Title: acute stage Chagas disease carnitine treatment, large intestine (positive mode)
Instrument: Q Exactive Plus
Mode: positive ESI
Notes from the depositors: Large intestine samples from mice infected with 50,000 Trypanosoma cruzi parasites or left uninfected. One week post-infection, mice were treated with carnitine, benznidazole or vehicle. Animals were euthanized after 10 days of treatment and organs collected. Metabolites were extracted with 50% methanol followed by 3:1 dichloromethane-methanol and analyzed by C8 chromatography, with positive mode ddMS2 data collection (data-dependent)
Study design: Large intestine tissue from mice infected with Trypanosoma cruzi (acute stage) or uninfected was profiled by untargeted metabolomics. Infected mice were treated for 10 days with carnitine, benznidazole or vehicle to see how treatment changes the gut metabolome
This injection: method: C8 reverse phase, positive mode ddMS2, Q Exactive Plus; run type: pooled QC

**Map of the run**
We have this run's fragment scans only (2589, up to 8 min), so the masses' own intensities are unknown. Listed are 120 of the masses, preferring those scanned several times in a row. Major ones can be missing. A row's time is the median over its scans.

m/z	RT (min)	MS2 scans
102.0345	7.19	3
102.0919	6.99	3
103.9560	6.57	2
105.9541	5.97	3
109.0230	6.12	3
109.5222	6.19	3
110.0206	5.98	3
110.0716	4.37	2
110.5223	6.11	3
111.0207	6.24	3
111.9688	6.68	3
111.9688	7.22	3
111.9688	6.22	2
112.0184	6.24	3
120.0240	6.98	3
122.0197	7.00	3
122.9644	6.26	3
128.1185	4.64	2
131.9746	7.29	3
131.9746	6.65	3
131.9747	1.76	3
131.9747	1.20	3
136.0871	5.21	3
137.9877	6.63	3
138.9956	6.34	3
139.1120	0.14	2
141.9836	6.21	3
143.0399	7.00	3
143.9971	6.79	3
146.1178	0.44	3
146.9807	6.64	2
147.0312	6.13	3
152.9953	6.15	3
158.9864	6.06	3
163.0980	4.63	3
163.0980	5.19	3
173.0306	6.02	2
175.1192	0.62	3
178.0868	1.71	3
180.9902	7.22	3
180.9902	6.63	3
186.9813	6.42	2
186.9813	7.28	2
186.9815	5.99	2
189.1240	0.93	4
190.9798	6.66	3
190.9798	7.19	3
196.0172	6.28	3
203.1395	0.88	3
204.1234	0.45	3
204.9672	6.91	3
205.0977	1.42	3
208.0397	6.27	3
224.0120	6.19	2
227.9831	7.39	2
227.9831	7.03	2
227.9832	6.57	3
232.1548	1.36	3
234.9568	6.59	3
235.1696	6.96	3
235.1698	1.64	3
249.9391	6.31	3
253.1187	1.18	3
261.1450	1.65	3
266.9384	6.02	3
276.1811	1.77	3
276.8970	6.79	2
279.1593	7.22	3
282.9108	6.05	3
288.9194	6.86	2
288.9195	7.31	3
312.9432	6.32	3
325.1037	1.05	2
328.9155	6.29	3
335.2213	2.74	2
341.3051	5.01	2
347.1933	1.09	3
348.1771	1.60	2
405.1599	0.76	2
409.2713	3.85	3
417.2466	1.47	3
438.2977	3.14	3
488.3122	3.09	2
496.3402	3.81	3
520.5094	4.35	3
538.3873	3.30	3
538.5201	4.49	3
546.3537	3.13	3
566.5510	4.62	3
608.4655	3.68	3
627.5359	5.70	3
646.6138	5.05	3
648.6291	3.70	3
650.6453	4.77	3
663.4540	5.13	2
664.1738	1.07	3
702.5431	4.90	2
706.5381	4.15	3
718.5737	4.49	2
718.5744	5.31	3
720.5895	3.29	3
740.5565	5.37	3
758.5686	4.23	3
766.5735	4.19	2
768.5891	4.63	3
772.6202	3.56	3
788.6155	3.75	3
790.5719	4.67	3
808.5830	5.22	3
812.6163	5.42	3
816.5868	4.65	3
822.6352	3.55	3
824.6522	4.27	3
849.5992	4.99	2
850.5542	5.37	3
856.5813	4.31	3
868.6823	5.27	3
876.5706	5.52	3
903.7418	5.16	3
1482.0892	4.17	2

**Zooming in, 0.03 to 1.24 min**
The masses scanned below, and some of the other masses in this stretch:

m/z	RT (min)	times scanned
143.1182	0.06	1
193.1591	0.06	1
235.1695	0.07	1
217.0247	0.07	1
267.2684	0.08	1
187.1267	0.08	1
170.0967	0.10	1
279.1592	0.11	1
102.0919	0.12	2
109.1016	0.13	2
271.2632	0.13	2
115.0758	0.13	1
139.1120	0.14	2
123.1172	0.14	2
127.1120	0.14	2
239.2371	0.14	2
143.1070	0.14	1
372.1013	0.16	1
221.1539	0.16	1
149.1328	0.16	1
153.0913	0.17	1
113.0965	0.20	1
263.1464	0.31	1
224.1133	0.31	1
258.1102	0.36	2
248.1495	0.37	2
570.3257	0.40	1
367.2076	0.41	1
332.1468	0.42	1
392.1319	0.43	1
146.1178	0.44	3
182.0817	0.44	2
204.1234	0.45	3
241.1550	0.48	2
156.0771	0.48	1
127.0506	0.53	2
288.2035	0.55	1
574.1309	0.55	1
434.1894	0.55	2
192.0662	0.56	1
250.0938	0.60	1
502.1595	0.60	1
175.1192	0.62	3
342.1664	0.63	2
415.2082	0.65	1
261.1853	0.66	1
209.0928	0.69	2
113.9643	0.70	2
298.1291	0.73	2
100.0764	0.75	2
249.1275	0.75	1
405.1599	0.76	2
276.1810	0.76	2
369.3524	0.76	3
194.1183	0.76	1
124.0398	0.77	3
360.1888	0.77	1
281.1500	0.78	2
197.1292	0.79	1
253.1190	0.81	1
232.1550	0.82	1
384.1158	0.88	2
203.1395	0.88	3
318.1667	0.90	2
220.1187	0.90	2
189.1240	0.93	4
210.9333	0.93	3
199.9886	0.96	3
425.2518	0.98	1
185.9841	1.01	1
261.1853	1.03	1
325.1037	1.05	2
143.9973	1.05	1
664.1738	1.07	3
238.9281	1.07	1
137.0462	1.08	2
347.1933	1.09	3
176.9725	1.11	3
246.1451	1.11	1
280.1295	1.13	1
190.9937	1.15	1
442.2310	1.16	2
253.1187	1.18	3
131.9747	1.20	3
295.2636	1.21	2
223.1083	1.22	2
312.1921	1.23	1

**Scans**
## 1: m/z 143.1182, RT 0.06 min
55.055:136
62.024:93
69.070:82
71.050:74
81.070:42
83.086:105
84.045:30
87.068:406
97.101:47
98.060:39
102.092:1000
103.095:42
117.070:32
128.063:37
Tentative composition C7H15N2O+.
Peak formulas, by exact mass:
  55.055: C4H7+ (loss of C3H8N2O)
  69.070: C5H9+ (loss of C2H6N2O)
  71.050: C4H7O+ (loss of C3H8N2)
  81.070: C6H9+ (loss of CH6N2O)
  83.086: C6H11+ (loss of CH4N2O)
  102.092: C5H12NO+ (loss of C2H3N)

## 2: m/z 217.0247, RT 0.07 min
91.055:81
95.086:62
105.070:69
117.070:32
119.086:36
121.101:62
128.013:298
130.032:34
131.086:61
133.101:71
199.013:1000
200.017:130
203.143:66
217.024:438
Likely inorganic or metal-containing ion. This scan alone may not settle the call.

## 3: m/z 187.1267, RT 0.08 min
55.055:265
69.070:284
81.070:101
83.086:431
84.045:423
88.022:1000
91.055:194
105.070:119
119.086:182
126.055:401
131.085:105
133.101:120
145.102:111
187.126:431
[M+H]+ of C9H18N2S, probably 3-cyclohexyl-1,1-dimethylthiourea, CN(C)C(=S)NC1CCCCC1. This scan alone may not settle the call.
Peak formulas, by exact mass:
  55.055: C4H7+
  69.070: C5H9+
  81.070: C6H9+
  83.086: C6H11+ from *C1CCCCC1
  88.022: C3H6NS+ (loss of C6H13N)
  91.055: C7H7+
  187.126: C9H19N2S+ precursor
Structure candidates for C9H18N2S [M+H]+, most likely first:
  3-cyclohexyl-1,1-dimethylthiourea, CN(C)C(=S)NC1CCCCC1 0.73
  none of these 0.27

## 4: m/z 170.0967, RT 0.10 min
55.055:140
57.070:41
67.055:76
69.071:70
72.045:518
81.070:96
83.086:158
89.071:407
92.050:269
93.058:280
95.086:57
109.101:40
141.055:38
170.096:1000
The ion is C12H12N+.

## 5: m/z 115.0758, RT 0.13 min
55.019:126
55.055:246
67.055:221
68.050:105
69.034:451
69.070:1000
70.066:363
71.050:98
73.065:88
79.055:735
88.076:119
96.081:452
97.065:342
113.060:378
Mass differences fit H2O to 97.065, 2 H2O to 79.055, CH2O2 to 69.070, C2H6O to 69.034. By mass alone: 97.065 C6H9O+, 73.065 C4H9O+, 71.050 C4H7O+, 70.066 C4H8N+, 69.070 C5H9+, 69.034 C4H5O+, 68.050 C4H6N+, 67.055 C5H7+, 55.055 C4H7+, 55.019 C3H3O+. No confident formula. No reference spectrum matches.

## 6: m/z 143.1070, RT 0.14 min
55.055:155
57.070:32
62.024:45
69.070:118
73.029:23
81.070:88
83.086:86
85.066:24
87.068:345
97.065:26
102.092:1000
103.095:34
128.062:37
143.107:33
Ion C8H15O2+, likely [M+H]+ of C8H14O2; structure open. Much of the strong signal is not assigned to this ion.

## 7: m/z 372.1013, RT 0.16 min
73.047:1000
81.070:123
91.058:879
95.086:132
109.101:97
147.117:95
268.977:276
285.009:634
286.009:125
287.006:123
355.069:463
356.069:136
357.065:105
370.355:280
Likely siloxane background ion.

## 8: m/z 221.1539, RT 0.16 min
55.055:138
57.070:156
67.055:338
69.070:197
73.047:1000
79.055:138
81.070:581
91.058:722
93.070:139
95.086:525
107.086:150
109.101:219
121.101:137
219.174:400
The ion is C14H21O2+.
Peak formulas, by exact mass:
  55.055: C4H7+
  57.070: C4H9+
  67.055: C5H7+
  69.070: C5H9+
  79.055: C6H7+
  81.070: C6H9+
  93.070: C7H9+
  95.086: C7H11+
  107.086: C8H11+
  109.101: C8H13+
  121.101: C9H13+

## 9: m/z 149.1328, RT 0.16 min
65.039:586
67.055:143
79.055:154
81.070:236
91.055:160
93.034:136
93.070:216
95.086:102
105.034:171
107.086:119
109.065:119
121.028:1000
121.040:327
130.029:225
The ion is C11H17+.

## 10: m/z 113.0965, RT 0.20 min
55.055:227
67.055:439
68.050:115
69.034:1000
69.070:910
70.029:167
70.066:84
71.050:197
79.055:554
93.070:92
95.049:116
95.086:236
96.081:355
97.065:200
Ion C7H13O+, likely [M+H]+ of C7H12O; structure open.
Peak formulas, by exact mass:
  55.055: C4H7+ (loss of C3H6O)
  67.055: C5H7+ (loss of C2H6O)
  69.034: C4H5O+ (loss of C3H8)
  69.070: C5H9+ (loss of C2H4O)
  71.050: C4H7O+ (loss of C3H6)
  79.055: C6H7+
  95.086: C7H11+ (loss of H2O)
  97.065: C6H9O+ (loss of CH4)

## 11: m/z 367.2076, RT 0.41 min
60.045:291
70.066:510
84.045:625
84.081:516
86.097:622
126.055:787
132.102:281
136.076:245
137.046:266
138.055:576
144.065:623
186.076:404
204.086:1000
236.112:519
By mass alone: 144.065 C6H10NO3+, 86.097 C5H12N+, 84.081 C5H10N+, 84.045 C4H6NO+, 70.066 C4H8N+, 60.045 C2H6NO+. Tentative formulas, best first: C15H31N2O8+, score 0.34. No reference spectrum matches.

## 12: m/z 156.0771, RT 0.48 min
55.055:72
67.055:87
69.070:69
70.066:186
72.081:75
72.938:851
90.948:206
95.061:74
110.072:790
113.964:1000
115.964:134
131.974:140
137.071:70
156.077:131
The ion is C6H10N3O2+. Much of the strong signal is not assigned to this ion.

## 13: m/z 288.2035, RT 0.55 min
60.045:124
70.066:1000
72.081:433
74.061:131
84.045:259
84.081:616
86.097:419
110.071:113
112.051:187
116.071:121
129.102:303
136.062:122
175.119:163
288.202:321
Ion C12H26N5O3+, likely [M+H]+ of C12H25N5O3; structure open. Class: Carboxylic acids and derivatives.
Peak formulas, by exact mass:
  60.045: C2H6NO+
  70.066: C4H8N+
  72.081: C4H10N+
  74.061: C3H8NO+
  84.045: C4H6NO+
  84.081: C5H10N+
  86.097: C5H12N+
  110.071: C5H8N3+
  112.051: C4H6N3O+
  116.071: C5H10NO2+
  129.102: C6H13N2O+
  136.062: C5H6N5+
  175.119: C6H15N4O2+
  288.202: C12H26N5O3+ precursor

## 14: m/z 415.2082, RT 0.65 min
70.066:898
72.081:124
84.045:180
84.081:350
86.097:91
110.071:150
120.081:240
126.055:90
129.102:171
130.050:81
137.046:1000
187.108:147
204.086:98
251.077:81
By mass alone: 130.050 C5H8NO3+, 120.081 C8H10N+, 110.071 C5H8N3+, 86.097 C5H12N+, 84.081 C5H10N+, 84.045 C4H6NO+, 72.081 C4H10N+, 70.066 C4H8N+. No confident formula. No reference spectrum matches.

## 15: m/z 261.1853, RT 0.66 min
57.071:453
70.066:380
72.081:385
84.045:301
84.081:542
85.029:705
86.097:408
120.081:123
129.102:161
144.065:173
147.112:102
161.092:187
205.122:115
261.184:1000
Mass differences fit C4H8 to 205.122. By mass alone: 86.097 C5H12N+, 85.029 C4H5O2+, 84.081 C5H10N+, 72.081 C4H10N+, 70.066 C4H8N+, 57.071 C4H9+. No confident formula. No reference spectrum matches.

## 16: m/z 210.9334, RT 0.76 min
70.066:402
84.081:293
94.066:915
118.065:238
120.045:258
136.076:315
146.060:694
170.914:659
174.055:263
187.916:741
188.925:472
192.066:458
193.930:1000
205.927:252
No confident formula. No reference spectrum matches.

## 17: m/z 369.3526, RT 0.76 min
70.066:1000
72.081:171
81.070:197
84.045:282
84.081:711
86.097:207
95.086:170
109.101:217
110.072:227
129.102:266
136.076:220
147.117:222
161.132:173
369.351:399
By mass alone: 161.132 C12H17+, 147.117 C11H15+, 109.101 C8H13+, 95.086 C7H11+, 86.097 C5H12N+, 84.081 C5H10N+, 84.045 C4H6NO+, 81.070 C6H9+, 72.081 C4H10N+, 70.066 C4H8N+. No confident formula. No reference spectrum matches.

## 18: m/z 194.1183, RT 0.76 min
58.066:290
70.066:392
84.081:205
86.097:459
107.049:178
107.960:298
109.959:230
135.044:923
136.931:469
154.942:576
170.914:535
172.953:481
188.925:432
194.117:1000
Ion C11H16NO2+, likely [M+H]+ of C11H15NO2; structure open.

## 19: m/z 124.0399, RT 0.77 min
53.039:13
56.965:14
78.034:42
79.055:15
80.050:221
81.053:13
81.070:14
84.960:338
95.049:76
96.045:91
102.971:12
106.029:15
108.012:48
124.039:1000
The ion is C6H6NO2+.

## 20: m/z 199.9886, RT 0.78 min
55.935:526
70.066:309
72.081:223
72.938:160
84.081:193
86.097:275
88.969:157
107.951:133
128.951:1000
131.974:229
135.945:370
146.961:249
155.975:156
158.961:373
Likely inorganic or metal-containing ion.

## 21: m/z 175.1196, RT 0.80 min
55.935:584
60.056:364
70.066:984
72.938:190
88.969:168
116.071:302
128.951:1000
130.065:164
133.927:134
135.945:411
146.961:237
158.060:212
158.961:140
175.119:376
The ion is C6H15N4O2+. Possibly formed in the source. Much of the strong signal is not assigned to this ion.

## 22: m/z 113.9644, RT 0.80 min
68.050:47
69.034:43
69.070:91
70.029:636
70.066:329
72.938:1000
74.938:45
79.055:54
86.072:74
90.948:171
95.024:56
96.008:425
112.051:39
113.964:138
No confident formula. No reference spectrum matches.

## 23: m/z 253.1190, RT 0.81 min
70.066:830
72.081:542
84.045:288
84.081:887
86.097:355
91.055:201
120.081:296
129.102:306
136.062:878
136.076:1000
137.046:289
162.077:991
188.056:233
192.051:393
Tentatively Ser-phe, NC(CO)C(=O)NC(Cc1ccccc1)C(=O)O or a related isomer (C12H16N2O4, [M+H]+). Class: Carboxylic acids and derivatives.
Peak formulas, by exact mass:
  70.066: C4H8N+
  72.081: C4H10N+
  84.045: C4H6NO+
  84.081: C5H10N+
  86.097: C5H12N+
  91.055: C7H7+
  120.081: C8H10N+
  129.102: C6H13N2O+
  136.062: C4H10NO4+
  136.076: C8H10NO+
  162.077: C6H12NO4+ (loss of C6H5N)

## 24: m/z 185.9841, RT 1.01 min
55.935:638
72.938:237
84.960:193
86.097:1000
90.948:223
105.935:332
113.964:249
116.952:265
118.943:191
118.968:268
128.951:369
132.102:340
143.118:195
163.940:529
Likely inorganic or metal-containing ion.

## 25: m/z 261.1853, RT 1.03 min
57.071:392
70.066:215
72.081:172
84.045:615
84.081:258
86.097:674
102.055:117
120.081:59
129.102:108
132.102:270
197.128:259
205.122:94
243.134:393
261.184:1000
Mass differences fit C4H8 to 205.122. By mass alone: 86.097 C5H12N+, 84.081 C5H10N+, 72.081 C4H10N+, 70.066 C4H8N+, 57.071 C4H9+. No confident formula. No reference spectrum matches.

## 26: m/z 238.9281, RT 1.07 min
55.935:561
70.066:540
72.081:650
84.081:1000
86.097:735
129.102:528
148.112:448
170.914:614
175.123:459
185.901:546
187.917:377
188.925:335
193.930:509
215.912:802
Likely inorganic or metal-containing ion. This scan alone may not settle the call.

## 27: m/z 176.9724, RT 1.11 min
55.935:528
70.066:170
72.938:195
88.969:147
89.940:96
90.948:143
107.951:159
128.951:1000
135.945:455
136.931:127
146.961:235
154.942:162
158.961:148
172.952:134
Likely inorganic or metal-containing ion.

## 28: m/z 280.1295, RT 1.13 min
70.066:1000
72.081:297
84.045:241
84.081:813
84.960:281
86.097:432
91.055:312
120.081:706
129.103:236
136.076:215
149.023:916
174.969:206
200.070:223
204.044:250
Tentative formulas, best first: C13H18N3O4+, score 0.59. If right, neutral C13H17N3O4, [M+H]+. Under C13H18N3O4+: peaks explained: 200.070 C12H10NO2+, 149.023 C8H5O3+, 136.076 C8H10NO+, 129.103 C6H13N2O+, 120.081 C8H10N+, 91.055 C7H7+, 86.097 C5H12N+, 84.081 C5H10N+, 84.045 C4H6NO+, 72.081 C4H10N+, 70.066 C4H8N+. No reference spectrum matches.

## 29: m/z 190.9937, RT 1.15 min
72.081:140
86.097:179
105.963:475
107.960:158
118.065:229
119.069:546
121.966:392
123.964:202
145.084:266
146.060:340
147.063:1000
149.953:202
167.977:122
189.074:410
No confident formula. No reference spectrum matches.

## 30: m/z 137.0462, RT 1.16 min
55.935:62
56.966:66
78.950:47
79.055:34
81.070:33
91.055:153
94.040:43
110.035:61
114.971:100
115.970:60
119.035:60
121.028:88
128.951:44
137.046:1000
Ion C5H5N4O+, likely [M+H]+ of C5H4N4O; structure open.

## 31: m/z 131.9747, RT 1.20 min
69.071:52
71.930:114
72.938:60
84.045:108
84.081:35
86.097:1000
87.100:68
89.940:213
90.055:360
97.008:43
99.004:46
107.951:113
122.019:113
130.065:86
No confident formula. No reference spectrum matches.

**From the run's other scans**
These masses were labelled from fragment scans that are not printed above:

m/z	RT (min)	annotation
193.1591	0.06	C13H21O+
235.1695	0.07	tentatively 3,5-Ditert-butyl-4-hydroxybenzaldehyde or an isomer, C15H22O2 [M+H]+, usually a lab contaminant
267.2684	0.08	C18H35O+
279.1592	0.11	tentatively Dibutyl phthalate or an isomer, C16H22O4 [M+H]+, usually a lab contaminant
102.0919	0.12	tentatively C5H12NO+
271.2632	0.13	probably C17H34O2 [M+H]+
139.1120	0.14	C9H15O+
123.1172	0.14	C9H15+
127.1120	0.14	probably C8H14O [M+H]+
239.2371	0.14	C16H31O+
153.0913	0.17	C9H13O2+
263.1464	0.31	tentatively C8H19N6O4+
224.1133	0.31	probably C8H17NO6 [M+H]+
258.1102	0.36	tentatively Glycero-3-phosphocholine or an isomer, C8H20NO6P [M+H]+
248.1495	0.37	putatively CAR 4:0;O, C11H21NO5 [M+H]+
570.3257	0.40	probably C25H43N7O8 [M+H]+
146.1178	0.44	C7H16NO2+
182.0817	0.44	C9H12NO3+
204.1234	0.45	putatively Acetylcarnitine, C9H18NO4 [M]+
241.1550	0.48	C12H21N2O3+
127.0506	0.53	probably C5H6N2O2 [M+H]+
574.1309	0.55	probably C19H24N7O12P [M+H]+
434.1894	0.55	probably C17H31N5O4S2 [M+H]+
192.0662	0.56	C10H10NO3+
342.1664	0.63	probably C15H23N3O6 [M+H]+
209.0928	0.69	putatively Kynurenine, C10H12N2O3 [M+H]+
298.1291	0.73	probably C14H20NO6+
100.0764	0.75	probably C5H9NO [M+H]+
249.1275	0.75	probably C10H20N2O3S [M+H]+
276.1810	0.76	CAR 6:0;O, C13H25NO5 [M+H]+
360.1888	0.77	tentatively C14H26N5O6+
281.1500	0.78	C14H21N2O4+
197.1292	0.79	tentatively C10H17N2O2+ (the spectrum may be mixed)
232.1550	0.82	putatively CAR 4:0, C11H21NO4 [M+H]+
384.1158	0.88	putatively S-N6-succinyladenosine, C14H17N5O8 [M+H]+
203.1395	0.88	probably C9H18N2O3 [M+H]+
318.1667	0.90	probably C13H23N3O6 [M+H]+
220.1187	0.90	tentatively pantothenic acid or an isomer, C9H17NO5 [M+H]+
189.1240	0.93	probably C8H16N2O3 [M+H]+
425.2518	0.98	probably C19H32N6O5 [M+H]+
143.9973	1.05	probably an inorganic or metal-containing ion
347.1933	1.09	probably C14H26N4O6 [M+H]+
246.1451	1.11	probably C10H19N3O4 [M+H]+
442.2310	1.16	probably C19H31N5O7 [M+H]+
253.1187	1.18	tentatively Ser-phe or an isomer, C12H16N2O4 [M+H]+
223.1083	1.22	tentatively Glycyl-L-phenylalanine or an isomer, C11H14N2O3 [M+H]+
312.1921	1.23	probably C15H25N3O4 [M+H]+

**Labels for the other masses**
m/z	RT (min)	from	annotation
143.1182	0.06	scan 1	tentatively C7H15N2O+
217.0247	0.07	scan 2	probably an inorganic or metal-containing ion
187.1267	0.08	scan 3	likely 3-cyclohexyl-1,1-dimethylthiourea, C9H18N2S [M+H]+
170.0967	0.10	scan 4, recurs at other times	probably C12H12N+ (perhaps background, or a peak's tail)
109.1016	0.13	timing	probably [M+H-H2O]+ of the molecule that gives 127.1120 (C8H14O)
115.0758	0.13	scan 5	unknown
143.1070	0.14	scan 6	probably C8H14O2 [M+H]+ (the spectrum may be mixed)
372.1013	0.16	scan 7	probably a siloxane background ion
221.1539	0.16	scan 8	C14H21O2+
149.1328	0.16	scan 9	probably C11H17+
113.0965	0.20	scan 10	probably C7H12O [M+H]+
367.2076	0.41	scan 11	unknown
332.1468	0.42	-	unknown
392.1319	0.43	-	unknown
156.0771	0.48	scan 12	probably C6H10N3O2+ (the spectrum may be mixed)
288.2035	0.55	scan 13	probably C12H25N5O3 [M+H]+
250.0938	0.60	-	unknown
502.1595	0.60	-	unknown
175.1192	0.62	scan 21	probably C6H15N4O2+ (the spectrum may be mixed)
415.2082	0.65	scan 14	unknown
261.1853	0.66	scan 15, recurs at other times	unknown (perhaps background, or a peak's tail)
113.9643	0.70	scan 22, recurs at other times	unknown (perhaps background, or a peak's tail)
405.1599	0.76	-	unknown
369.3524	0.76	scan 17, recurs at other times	unknown (perhaps background, or a peak's tail)
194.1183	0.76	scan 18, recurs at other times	probably C11H15NO2 [M+H]+ (perhaps background, or a peak's tail)
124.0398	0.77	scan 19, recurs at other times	probably C6H6NO2+ (perhaps background, or a peak's tail)
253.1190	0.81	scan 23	tentatively Ser-phe or an isomer, C12H16N2O4 [M+H]+
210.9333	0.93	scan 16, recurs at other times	unknown (perhaps background, or a peak's tail)
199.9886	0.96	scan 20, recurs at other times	probably an inorganic or metal-containing ion (perhaps background, or a peak's tail)
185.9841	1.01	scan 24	probably an inorganic or metal-containing ion
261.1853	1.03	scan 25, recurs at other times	unknown (perhaps background, or a peak's tail)
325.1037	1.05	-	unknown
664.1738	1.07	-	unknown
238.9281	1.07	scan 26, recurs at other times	probably an inorganic or metal-containing ion (perhaps background, or a peak's tail)
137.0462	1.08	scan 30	probably C5H4N4O [M+H]+
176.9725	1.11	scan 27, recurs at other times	probably an inorganic or metal-containing ion (perhaps background, or a peak's tail)
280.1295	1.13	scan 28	unknown
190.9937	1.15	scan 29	unknown
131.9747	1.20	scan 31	unknown
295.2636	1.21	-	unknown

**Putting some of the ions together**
- At 0.14 min, 2 masses probably come from one molecule, C8H14O: 127.1120 [M+H]+ and 109.1016 [M+H-H2O]+.